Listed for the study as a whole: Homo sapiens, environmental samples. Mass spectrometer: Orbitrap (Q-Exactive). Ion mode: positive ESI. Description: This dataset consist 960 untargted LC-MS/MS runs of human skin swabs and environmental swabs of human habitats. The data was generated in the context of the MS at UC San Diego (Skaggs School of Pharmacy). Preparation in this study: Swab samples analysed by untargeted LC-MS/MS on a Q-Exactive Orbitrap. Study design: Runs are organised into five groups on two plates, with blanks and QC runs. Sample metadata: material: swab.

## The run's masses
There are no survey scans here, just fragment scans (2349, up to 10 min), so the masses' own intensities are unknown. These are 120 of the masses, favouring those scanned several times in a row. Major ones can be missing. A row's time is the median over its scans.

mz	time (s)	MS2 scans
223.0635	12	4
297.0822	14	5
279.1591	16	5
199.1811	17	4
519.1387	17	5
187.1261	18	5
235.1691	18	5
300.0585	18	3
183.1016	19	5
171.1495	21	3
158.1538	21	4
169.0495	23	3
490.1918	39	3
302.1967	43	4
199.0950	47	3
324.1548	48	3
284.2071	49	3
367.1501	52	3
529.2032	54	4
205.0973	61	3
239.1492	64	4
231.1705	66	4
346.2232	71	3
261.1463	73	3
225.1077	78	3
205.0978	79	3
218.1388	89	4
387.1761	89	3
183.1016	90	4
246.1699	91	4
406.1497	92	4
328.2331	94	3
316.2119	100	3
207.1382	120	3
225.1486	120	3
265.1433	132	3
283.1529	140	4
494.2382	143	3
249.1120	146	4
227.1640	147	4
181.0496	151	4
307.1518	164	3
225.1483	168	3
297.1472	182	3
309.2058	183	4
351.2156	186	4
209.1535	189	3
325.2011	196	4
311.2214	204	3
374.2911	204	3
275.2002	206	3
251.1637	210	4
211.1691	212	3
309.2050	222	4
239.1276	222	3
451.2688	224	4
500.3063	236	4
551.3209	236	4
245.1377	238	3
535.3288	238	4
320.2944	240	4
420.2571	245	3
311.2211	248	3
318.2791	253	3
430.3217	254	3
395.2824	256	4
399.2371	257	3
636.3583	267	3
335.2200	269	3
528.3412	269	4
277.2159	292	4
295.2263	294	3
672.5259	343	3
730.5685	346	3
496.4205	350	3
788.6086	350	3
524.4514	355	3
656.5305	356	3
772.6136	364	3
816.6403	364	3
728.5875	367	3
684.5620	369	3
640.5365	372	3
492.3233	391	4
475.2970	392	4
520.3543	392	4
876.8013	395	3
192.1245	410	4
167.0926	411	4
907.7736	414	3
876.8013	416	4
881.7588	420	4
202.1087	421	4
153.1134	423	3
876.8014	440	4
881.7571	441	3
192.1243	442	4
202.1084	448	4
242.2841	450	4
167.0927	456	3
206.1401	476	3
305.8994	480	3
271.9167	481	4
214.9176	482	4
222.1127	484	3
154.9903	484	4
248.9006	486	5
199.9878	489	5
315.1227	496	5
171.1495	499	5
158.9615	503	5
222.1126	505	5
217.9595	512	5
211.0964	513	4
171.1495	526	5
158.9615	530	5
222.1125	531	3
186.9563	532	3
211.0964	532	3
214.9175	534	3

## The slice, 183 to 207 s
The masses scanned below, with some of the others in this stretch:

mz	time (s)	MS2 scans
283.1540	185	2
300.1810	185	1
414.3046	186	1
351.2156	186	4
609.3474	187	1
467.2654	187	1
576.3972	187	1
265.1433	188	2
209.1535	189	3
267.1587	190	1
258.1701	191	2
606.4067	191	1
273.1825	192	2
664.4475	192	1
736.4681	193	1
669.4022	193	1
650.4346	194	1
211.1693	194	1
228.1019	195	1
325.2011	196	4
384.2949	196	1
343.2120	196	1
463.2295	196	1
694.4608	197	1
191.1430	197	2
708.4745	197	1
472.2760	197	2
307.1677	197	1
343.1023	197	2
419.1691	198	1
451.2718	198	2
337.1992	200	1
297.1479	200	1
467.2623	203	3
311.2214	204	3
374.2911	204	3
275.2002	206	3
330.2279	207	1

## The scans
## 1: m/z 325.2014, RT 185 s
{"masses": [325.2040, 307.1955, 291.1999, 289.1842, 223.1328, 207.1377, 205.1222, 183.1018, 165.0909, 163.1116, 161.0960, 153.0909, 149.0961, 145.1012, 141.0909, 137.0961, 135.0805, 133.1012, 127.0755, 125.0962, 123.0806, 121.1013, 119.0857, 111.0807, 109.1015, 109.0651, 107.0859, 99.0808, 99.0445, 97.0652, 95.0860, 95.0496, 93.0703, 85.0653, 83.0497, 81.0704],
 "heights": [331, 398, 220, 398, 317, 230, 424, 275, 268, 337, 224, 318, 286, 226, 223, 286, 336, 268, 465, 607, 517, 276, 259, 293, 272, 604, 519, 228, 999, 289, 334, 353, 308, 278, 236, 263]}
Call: Likely formula C18H28O5 ([M+H]+, ion C18H29O5+). (p = 0.85).
Fragment ions:
325.2040 precursor
223.1328 C13H19O3+
207.1377 C13H19O2+
205.1222 C13H17O2+
183.1018 C10H15O3+
165.0909 C10H13O2+
163.1116 C11H15O+
161.0960 C11H13O+
153.0909 C9H13O2+
149.0961 C10H13O+
145.1012 C11H13+
141.0909 C8H13O2+
137.0961 C9H13O+
135.0805 C9H11O+
133.1012 C10H13+
127.0755 C7H11O2+
125.0962 C8H13O+
123.0806 C8H11O+
121.1013 C9H13+
119.0857 C9H11+
111.0807 C7H11O+
109.1015 C8H13+
109.0651 C7H9O+
107.0859 C8H11+
99.0808 C6H11O+
99.0445 C5H7O2+
97.0652 C6H9O+
95.0860 C7H11+
95.0496 C6H7O+
93.0703 C7H9+
85.0653 C5H9O+
83.0497 C5H7O+
81.0704 C6H9+
Chance of each structure for C18H28O5 [M+H]+:
0.09 Hymeglusin, CC(=CC(=O)O)C=C(C)CC(C)CCCCC1OC(=O)C1CO
0.05 CC12CC3OCCCC3OC1CC1OC3CCCOC3CC1O2
0.86 something else

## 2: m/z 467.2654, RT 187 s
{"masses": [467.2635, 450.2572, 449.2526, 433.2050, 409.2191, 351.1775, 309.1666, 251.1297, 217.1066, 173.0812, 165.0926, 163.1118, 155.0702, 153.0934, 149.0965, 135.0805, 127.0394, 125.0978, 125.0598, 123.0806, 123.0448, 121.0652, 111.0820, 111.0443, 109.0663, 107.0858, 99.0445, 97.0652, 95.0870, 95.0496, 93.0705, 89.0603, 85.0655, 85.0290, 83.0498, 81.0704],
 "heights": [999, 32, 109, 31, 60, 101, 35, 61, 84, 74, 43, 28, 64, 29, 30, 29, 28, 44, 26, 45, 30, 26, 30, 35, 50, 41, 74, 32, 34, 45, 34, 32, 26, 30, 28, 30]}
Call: By mass alone: 163.1118 C11H15O+, 149.0965 C10H13O+, 135.0805 C9H11O+, 127.0394 C6H7O3+, 125.0598 C7H9O2+, 123.0806 C8H11O+, 123.0448 C7H7O2+, 121.0652 C8H9O+, 111.0443 C6H7O2+, 107.0858 C8H11+, 99.0445 C5H7O2+, 97.0652 C6H9O+, 95.0496 C6H7O+, 93.0705 C7H9+, 89.0603 C4H9O2+, 85.0655 C5H9O+, 85.0290 C4H5O2+, 83.0498 C5H7O+, 81.0704 C6H9+.

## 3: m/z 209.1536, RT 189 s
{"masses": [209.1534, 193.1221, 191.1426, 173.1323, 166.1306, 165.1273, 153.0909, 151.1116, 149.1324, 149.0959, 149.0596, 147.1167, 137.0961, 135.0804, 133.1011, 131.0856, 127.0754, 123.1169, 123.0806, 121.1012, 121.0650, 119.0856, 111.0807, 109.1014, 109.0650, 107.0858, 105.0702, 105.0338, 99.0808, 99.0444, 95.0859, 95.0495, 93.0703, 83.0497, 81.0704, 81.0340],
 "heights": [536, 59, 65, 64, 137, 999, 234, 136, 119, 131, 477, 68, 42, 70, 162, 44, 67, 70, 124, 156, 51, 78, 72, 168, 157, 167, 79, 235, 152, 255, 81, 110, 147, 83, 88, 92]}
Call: Likely formula C13H20O2 ([M+H]+, ion C13H21O2+). (p = 0.87).
Fragment ions:
209.1534 precursor
193.1221 C12H17O2+ loss of CH4
191.1426 C13H19O+ loss of H2O
173.1323 C13H17+ loss of 2 H2O
165.1273 C11H17O+ loss of C2H4O
153.0909 C9H13O2+ loss of C4H8
151.1116 C10H15O+ loss of C3H6O
149.1324 C11H17+ loss of C2H4O2
149.0959 C10H13O+ loss of C3H8O
147.1167 C11H15+ loss of C2H6O2
137.0961 C9H13O+ loss of C4H8O
135.0804 C9H11O+ loss of C4H10O
133.1011 C10H13+ loss of C3H8O2
131.0856 C10H11+
127.0754 C7H11O2+ loss of C6H10
123.1169 C9H15+ loss of C4H6O2
123.0806 C8H11O+ loss of C5H10O
121.1012 C9H13+ loss of C4H8O2
121.0650 C8H9O+ loss of C5H12O
119.0856 C9H11+ loss of C4H10O2
111.0807 C7H11O+ loss of C6H10O
109.1014 C8H13+
109.0650 C7H9O+
107.0858 C8H11+
105.0702 C8H9+
105.0338 C7H5O+
99.0808 C6H11O+
99.0444 C5H7O2+
95.0859 C7H11+
95.0495 C6H7O+
93.0703 C7H9+
83.0497 C5H7O+
81.0704 C6H9+
81.0340 C5H5O+

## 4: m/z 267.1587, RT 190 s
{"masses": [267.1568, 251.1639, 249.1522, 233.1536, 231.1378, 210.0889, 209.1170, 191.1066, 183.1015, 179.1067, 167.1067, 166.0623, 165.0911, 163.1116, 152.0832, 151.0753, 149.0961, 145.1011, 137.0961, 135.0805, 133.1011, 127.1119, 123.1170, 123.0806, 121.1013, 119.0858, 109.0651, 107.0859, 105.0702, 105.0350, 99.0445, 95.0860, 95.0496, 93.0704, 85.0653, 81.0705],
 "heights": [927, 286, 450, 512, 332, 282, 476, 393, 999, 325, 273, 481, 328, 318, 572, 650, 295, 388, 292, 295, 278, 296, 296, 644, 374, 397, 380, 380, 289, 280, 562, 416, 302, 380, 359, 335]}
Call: Precursor loses 2 H2O to 231.1378, C6H10O4 to 121.1013. Ranked ion formulas (unconfirmed): C15H23O4+ 0.77. If C15H23O4+: fragments: 231.1378 C15H19O2+, 209.1170 C12H17O3+, 191.1066 C12H15O2+, 183.1015 C10H15O3+, 179.1067 C11H15O2+, 167.1067 C10H15O2+, 165.0911 C10H13O2+, 163.1116 C11H15O+, 151.0753 C9H11O2+, 149.0961 C10H13O+, 145.1011 C11H13+, 137.0961 C9H13O+, 135.0805 C9H11O+, 133.1011 C10H13+, 127.1119 C8H15O+, 123.1170 C9H15+, 123.0806 C8H11O+, 121.1013 C9H13+, 119.0858 C9H11+, 109.0651 C7H9O+, 107.0859 C8H11+, 105.0702 C8H9+, 99.0445 C5H7O2+, 95.0860 C7H11+, 95.0496 C6H7O+, 93.0704 C7H9+, 85.0653 C5H9O+, 81.0705 C6H9+. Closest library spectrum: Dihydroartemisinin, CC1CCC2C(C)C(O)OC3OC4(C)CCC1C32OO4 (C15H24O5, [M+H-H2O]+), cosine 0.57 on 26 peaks; too weak to name it. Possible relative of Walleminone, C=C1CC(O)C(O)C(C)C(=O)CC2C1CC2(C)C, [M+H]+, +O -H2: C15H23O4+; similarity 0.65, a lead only.

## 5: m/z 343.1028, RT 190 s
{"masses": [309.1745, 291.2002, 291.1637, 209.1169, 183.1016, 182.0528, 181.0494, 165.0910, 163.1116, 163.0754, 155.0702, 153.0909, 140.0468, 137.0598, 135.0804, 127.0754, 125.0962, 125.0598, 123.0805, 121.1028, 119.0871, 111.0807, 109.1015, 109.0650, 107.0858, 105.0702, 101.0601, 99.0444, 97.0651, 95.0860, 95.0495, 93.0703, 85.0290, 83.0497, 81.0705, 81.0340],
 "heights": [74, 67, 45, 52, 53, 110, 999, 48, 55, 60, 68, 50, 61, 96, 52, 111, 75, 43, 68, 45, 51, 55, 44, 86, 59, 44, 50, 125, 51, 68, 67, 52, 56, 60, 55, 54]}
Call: Best ion formula, uncertain: C15H19O9+. (p = 0.82).
Fragment ions:
209.1169 C12H17O3+
183.1016 C10H15O3+
181.0494 C9H9O4+
165.0910 C10H13O2+
163.1116 C11H15O+
163.0754 C10H11O2+
155.0702 C8H11O3+
153.0909 C9H13O2+
137.0598 C8H9O2+
135.0804 C9H11O+
127.0754 C7H11O2+
125.0962 C8H13O+
125.0598 C7H9O2+
123.0805 C8H11O+
111.0807 C7H11O+
109.1015 C8H13+
109.0650 C7H9O+
107.0858 C8H11+
105.0702 C8H9+
101.0601 C5H9O2+
99.0444 C5H7O2+
97.0651 C6H9O+
95.0860 C7H11+
95.0495 C6H7O+
93.0703 C7H9+
85.0290 C4H5O2+
83.0497 C5H7O+
81.0705 C6H9+
81.0340 C5H5O+

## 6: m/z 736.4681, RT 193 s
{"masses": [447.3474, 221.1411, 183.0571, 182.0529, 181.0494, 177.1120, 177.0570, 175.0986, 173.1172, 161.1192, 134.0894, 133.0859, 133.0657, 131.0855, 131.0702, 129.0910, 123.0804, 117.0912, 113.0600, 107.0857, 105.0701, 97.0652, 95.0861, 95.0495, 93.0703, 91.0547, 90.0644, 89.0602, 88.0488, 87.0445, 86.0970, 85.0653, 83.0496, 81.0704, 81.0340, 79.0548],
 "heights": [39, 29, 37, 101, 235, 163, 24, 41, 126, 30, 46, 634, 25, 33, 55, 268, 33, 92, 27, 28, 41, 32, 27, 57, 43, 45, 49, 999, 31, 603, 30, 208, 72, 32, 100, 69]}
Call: Best ion formula, uncertain: C33H70NO16+. (p = 0.68).
Fragment ions:
181.0494 C9H9O4+
177.1120 C8H17O4+
173.1172 C9H17O3+
133.0859 C6H13O3+
131.0702 C6H11O3+
129.0910 C7H13O2+
117.0912 C6H13O2+
105.0701 C8H9+
95.0495 C6H7O+
93.0703 C7H9+
91.0547 C7H7+
89.0602 C4H9O2+
87.0445 C4H7O2+
85.0653 C5H9O+
83.0496 C5H7O+
81.0340 C5H5O+
79.0548 C6H7+
Chance of each structure for C33H66O16 [M+NH4]+:
0.27 C=CCOCCOCCOCCOCCOCCOCCOCCOCCOCCOCCOCCOCCOCCOCCOCCO
0.03 C=C(C)OCCOCCOCCOCCOCCOCCOCCOCCOCCOCCOCCOCCOCCOCCOCCO (in silico)
0.70 something else

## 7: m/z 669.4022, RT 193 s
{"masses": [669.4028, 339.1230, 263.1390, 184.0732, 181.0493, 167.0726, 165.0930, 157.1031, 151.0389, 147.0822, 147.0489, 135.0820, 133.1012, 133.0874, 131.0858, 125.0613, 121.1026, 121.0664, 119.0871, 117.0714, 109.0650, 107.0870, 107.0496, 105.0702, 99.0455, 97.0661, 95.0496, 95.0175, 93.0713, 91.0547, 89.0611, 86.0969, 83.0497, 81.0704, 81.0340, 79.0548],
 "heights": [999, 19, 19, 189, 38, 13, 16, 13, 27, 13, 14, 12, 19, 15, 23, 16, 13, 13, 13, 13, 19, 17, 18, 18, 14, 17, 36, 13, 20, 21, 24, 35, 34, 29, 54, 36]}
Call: By mass alone: 133.1012 C10H13+, 131.0858 C10H11+, 109.0650 C7H9O+, 107.0496 C7H7O+, 105.0702 C8H9+, 95.0496 C6H7O+, 91.0547 C7H7+, 86.0969 C5H12N+, 83.0497 C5H7O+, 81.0704 C6H9+, 81.0340 C5H5O+, 79.0548 C6H7+.

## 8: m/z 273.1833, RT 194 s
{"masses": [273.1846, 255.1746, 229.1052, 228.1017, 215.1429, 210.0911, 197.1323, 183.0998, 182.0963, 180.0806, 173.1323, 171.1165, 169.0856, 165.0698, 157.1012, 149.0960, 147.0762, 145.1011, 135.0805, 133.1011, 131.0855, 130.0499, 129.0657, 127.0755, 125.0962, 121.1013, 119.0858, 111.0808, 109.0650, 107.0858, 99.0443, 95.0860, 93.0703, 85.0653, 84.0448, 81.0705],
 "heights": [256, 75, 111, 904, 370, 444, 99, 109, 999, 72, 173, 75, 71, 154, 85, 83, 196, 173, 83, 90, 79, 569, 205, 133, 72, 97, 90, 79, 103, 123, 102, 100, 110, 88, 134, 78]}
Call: By mass alone: 173.1323 C13H17+, 171.1165 C13H15+, 157.1012 C12H13+, 145.1011 C11H13+, 135.0805 C9H11O+, 133.1011 C10H13+, 131.0855 C10H11+, 127.0755 C7H11O2+, 125.0962 C8H13O+, 121.1013 C9H13+, 119.0858 C9H11+, 111.0808 C7H11O+, 109.0650 C7H9O+, 107.0858 C8H11+, 99.0443 C5H7O2+, 95.0860 C7H11+, 93.0703 C7H9+, 85.0653 C5H9O+, 81.0705 C6H9+.

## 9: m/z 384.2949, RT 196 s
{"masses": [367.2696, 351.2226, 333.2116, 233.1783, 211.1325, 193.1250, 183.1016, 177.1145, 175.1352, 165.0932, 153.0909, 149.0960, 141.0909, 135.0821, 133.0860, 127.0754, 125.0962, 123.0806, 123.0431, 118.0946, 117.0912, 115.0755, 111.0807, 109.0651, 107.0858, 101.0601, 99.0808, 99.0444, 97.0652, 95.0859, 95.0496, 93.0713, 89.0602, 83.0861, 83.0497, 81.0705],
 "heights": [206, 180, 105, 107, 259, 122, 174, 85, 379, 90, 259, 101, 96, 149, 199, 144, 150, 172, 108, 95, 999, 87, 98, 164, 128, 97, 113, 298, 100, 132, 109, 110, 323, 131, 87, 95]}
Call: Best ion formula, uncertain: C18H42NO7+. (p = 0.89). Class: Organooxygen compounds.
Fragment ions:
367.2696 C18H39O7+ loss of NH3
211.1325 C12H19O3+
183.1016 C10H15O3+
175.1352 C12H17N+•
153.0909 C9H13O2+
149.0960 C10H13O+
141.0909 C8H13O2+
133.0860 C6H13O3+
127.0754 C7H11O2+
125.0962 C8H13O+
123.0806 C8H11O+
117.0912 C6H13O2+
115.0755 C6H11O2+
111.0807 C7H11O+
109.0651 C7H9O+
107.0858 C8H11+
101.0601 C5H9O2+
99.0808 C6H11O+
99.0444 C5H7O2+
97.0652 C6H9O+
95.0859 C7H11+
95.0496 C6H7O+
89.0602 C4H9O2+
83.0861 C6H11+
83.0497 C5H7O+
81.0705 C6H9+

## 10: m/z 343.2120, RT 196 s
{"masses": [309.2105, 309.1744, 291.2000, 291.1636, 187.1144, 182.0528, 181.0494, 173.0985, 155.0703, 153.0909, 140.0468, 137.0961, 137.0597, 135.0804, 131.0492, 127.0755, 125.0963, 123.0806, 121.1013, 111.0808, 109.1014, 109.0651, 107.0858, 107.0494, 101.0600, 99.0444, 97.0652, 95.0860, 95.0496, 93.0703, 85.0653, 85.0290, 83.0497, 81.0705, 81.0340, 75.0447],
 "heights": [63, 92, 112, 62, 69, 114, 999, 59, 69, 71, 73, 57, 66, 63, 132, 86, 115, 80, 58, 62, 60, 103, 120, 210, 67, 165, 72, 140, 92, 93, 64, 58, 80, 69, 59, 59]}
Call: Likely formula C18H30O6 ([M+H]+, ion C18H31O6+). A better scan would help confirm this. (p = 0.74).
Fragment ions:
181.0494 C9H9O4+
155.0703 C8H11O3+
153.0909 C9H13O2+
137.0961 C9H13O+
137.0597 C8H9O2+
135.0804 C9H11O+
131.0492 C9H7O+
127.0755 C7H11O2+
125.0963 C8H13O+
123.0806 C8H11O+
121.1013 C9H13+
111.0808 C7H11O+
109.1014 C8H13+
109.0651 C7H9O+
107.0858 C8H11+
107.0494 C7H7O+
101.0600 C5H9O2+
99.0444 C5H7O2+
97.0652 C6H9O+
95.0860 C7H11+
95.0496 C6H7O+
93.0703 C7H9+
85.0653 C5H9O+
85.0290 C4H5O2+
83.0497 C5H7O+
81.0705 C6H9+
81.0340 C5H5O+
75.0447 C3H7O2+

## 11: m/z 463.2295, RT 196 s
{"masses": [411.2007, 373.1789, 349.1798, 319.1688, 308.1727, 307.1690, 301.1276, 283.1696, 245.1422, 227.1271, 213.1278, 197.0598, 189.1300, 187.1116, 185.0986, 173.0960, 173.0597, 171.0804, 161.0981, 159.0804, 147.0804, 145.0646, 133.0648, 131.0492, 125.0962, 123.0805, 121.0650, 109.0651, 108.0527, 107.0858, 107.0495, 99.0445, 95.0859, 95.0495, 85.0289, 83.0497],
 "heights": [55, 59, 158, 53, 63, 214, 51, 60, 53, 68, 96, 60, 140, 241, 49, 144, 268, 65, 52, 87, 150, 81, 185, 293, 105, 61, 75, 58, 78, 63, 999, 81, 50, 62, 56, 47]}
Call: Tentatively OCC1OC(OC(CCCCc2ccc(O)cc2)CCc2ccc(O)cc2)C(O)C(O)C1O or a related isomer (C25H34O8, [M+H]+). (p = 0.68).
Fragment ions:
411.2007 C21H31O8+ loss of C4H4
373.1789 C25H25O3+
349.1798 C23H25O3+
319.1688 C22H23O2+
301.1276 C14H21O7+
283.1696 C19H23O2+
227.1271 C12H19O4+
213.1278 C15H17O+
197.0598 C13H9O2+
187.1116 C13H15O+
173.0960 C12H13O+
173.0597 C11H9O2+
171.0804 C12H11O+
159.0804 C11H11O+
147.0804 C10H11O+
145.0646 C10H9O+
133.0648 C9H9O+
131.0492 C9H7O+
125.0962 C8H13O+
123.0805 C8H11O+
121.0650 C8H9O+
109.0651 C7H9O+
107.0858 C8H11+
107.0495 C7H7O+
99.0445 C5H7O2+
95.0859 C7H11+
95.0495 C6H7O+
85.0289 C4H5O2+
83.0497 C5H7O+

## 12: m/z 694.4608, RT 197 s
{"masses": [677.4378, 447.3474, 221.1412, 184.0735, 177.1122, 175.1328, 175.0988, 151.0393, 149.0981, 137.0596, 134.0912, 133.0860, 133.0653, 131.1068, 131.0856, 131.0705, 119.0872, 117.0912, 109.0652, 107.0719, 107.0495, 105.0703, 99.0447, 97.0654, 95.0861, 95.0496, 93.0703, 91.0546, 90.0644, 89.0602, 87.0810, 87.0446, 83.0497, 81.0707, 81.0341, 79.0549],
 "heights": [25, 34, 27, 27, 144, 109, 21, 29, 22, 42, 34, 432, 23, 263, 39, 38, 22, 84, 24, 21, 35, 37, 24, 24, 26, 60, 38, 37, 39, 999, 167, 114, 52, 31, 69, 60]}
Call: Best ion formula, uncertain: C31H68NO15+. (p = 0.54).
Fragment ions:
177.1122 C8H17O4+
175.1328 C9H19O3+
137.0596 C8H9O2+
133.0860 C6H13O3+
131.1068 C7H15O2+
117.0912 C6H13O2+
95.0496 C6H7O+
89.0602 C4H9O2+
87.0810 C5H11O+
87.0446 C4H7O2+
83.0497 C5H7O+
81.0341 C5H5O+
79.0549 C6H7+
Chance of each structure for C31H64O15 [M+NH4]+:
0.26 CCCOCCOCCOCCOCCOCCOCCOCCOCCOCCOCCOCCOCCOCCOCCO
0.74 something else

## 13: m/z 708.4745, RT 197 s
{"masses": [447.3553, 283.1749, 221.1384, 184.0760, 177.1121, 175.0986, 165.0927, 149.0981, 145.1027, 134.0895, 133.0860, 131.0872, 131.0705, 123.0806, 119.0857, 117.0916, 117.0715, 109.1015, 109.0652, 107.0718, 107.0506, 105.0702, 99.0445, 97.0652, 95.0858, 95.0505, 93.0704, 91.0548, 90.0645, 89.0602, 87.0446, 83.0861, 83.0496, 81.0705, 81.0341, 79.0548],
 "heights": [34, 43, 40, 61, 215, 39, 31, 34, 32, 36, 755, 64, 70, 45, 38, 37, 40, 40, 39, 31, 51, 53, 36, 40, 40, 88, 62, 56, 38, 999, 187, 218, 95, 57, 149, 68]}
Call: Ion formula C32H70NO15+; adduct and structure open. A better scan would help confirm this. (p = 0.92).
Fragment ions:
283.1749 C12H27O7+
221.1384 C10H21O5+
184.0760 C12H10NO+
177.1121 C8H17O4+
133.0860 C6H13O3+
131.0705 C6H11O3+
123.0806 C8H11O+
109.1015 C8H13+
105.0702 C8H9+
95.0858 C7H11+
93.0704 C7H9+
91.0548 C7H7+
89.0602 C4H9O2+
87.0446 C4H7O2+
83.0861 C6H11+
83.0496 C5H7O+
81.0705 C6H9+
81.0341 C5H5O+
79.0548 C6H7+

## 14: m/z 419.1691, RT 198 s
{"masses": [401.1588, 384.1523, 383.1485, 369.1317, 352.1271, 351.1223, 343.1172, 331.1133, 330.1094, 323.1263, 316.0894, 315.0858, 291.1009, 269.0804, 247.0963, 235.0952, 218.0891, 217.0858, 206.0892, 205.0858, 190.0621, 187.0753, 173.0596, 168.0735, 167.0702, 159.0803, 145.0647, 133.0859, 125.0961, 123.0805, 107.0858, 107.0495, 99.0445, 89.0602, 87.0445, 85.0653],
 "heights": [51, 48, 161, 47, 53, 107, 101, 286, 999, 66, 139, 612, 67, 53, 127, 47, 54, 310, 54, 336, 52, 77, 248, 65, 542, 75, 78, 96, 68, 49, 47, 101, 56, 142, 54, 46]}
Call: [M+H]+ of C22H26O8; probably syringaresinol, COc1cc(C2OCC3C(c4cc(OC)c(O)c(OC)c4)OCC23)cc(OC)c1O or a near isomer. (p = 0.78).
Fragment ions:
401.1588 C22H25O7+ loss of H2O
383.1485 C22H23O6+ loss of 2 H2O
369.1317 C21H21O6+
351.1223 C21H19O5+
343.1172 C19H19O6+ loss of C3H8O2
330.1094 C18H18O6+•
315.0858 C17H15O6+
291.1009 C19H15O3+
269.0804 C16H13O4+
247.0963 C14H15O4+
217.0858 C13H13O3+
205.0858 C12H13O3+
187.0753 C12H11O2+
173.0596 C11H9O2+
167.0702 C9H11O3+
159.0803 C11H11O+
145.0647 C10H9O+
133.0859 C6H13O3+
125.0961 C8H13O+
123.0805 C8H11O+
107.0858 C8H11+
107.0495 C7H7O+
99.0445 C5H7O2+
89.0602 C4H9O2+
87.0445 C4H7O2+
85.0653 C5H9O+
Chance of each structure for C22H26O8 [M+H]+:
0.33 syringaresinol, COc1cc(C2OCC3C(c4cc(OC)c(O)c(OC)c4)OCC23)cc(OC)c1O
0.67 something else

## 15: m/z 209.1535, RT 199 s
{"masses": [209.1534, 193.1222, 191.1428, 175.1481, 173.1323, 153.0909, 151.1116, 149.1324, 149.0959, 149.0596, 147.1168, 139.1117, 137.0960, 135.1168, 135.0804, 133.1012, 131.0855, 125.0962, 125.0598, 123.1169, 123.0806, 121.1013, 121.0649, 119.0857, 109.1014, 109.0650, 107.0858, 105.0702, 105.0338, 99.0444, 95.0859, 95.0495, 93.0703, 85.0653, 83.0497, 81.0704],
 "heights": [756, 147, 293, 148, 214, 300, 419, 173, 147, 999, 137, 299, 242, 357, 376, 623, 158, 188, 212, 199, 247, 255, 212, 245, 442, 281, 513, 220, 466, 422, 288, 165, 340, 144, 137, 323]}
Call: Likely formula C13H20O2 ([M+H]+, ion C13H21O2+). (p = 0.82).
Fragment ions:
209.1534 precursor
193.1222 C12H17O2+ loss of CH4
191.1428 C13H19O+ loss of H2O
173.1323 C13H17+ loss of 2 H2O
153.0909 C9H13O2+ loss of C4H8
151.1116 C10H15O+ loss of C3H6O
149.1324 C11H17+ loss of C2H4O2
149.0959 C10H13O+ loss of C3H8O
147.1168 C11H15+ loss of C2H6O2
139.1117 C9H15O+ loss of C4H6O
137.0960 C9H13O+ loss of C4H8O
135.1168 C10H15+ loss of C3H6O2
135.0804 C9H11O+ loss of C4H10O
133.1012 C10H13+ loss of C3H8O2
131.0855 C10H11+
125.0962 C8H13O+ loss of C5H8O
125.0598 C7H9O2+ loss of C6H12
123.1169 C9H15+ loss of C4H6O2
123.0806 C8H11O+ loss of C5H10O
121.1013 C9H13+ loss of C4H8O2
121.0649 C8H9O+ loss of C5H12O
119.0857 C9H11+ loss of C4H10O2
109.1014 C8H13+
109.0650 C7H9O+
107.0858 C8H11+
105.0702 C8H9+
105.0338 C7H5O+
99.0444 C5H7O2+
95.0859 C7H11+
95.0495 C6H7O+
93.0703 C7H9+
85.0653 C5H9O+
83.0497 C5H7O+
81.0704 C6H9+
Chance of each structure for C13H20O2 [M+H]+:
0.09 CC(=O)C=CC12OC1(C)CCCC2(C)C
0.06 CC1=CC(=O)CC(C)(C)C1C=CC(C)O
0.85 something else

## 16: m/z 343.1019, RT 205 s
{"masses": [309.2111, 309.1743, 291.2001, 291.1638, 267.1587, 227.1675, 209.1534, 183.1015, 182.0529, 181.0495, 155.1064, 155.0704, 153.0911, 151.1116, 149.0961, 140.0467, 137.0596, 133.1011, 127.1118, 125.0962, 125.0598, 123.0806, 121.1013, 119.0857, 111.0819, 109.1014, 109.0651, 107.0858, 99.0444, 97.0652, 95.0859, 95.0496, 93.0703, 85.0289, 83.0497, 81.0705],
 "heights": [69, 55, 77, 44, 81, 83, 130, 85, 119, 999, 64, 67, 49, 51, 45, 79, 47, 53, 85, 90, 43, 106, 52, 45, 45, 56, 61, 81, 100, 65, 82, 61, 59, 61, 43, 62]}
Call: Best ion formula, uncertain: C15H19O9+. (p = 0.55).
Fragment ions:
183.1015 C10H15O3+
181.0495 C9H9O4+
155.1064 C9H15O2+
155.0704 C8H11O3+
153.0911 C9H13O2+
151.1116 C10H15O+
149.0961 C10H13O+
137.0596 C8H9O2+
133.1011 C10H13+
127.1118 C8H15O+
125.0962 C8H13O+
125.0598 C7H9O2+
123.0806 C8H11O+
121.1013 C9H13+
119.0857 C9H11+
109.1014 C8H13+
109.0651 C7H9O+
107.0858 C8H11+
99.0444 C5H7O2+
97.0652 C6H9O+
95.0859 C7H11+
95.0496 C6H7O+
93.0703 C7H9+
85.0289 C4H5O2+
83.0497 C5H7O+
81.0705 C6H9+

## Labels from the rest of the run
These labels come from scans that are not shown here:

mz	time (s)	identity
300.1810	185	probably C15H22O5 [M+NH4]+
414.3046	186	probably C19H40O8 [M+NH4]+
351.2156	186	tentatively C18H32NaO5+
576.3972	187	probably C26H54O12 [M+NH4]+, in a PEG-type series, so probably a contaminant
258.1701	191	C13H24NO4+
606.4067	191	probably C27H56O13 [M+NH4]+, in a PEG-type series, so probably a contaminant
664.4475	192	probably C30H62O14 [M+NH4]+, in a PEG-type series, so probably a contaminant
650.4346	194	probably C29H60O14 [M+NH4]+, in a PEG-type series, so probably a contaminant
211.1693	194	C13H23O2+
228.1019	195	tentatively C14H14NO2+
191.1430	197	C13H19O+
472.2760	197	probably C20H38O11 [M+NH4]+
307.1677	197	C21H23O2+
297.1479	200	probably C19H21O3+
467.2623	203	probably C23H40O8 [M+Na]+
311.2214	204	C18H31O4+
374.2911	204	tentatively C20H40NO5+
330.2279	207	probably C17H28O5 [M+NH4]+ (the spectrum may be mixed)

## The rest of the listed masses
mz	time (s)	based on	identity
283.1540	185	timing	probably [M+H]+ of the molecule that gives 300.1810 (C15H22O5)
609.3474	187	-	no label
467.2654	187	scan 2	no label
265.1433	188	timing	probably [M+H-H2O]+ of the molecule that gives 300.1810 (C15H22O5)
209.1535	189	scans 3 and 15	probably C13H20O2 [M+H]+
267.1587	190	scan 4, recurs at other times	no label (perhaps background, or a peak's tail)
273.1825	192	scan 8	no label
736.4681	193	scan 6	tentatively C33H70NO16+, in a PEG-type series, so probably a contaminant
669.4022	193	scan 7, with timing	probably [M+Na]+ of the molecule that gives 664.4475 (C30H62O14), in a PEG-type series, so probably a contaminant
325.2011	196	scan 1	probably C18H28O5 [M+H]+
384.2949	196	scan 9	tentatively C18H42NO7+
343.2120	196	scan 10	probably C18H30O6 [M+H]+
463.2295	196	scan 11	tentatively OCC1OC(OC(CCCCc2ccc(O)cc2)CCc2ccc(O)cc2)C(O)C(O)C1O or an isomer, C25H34O8 [M+H]+
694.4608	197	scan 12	tentatively C31H68NO15+, in a PEG-type series, so probably a contaminant
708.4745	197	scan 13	probably C32H70NO15+, in a PEG-type series, so probably a contaminant
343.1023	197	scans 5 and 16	tentatively C15H19O9+
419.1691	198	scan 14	likely syringaresinol or an isomer, C22H26O8 [M+H]+
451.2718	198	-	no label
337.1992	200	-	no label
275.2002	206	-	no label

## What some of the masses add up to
- At 185 s, 3 masses probably come from one molecule, C15H22O5: 300.1810 [M+NH4]+, 283.1540 [M+H]+ and 265.1433 [M+H-H2O]+.
- At 192 s, 2 masses probably come from one molecule, C30H62O14, in a PEG-type series, so probably a contaminant: 664.4475 [M+NH4]+ and 669.4022 [M+Na]+.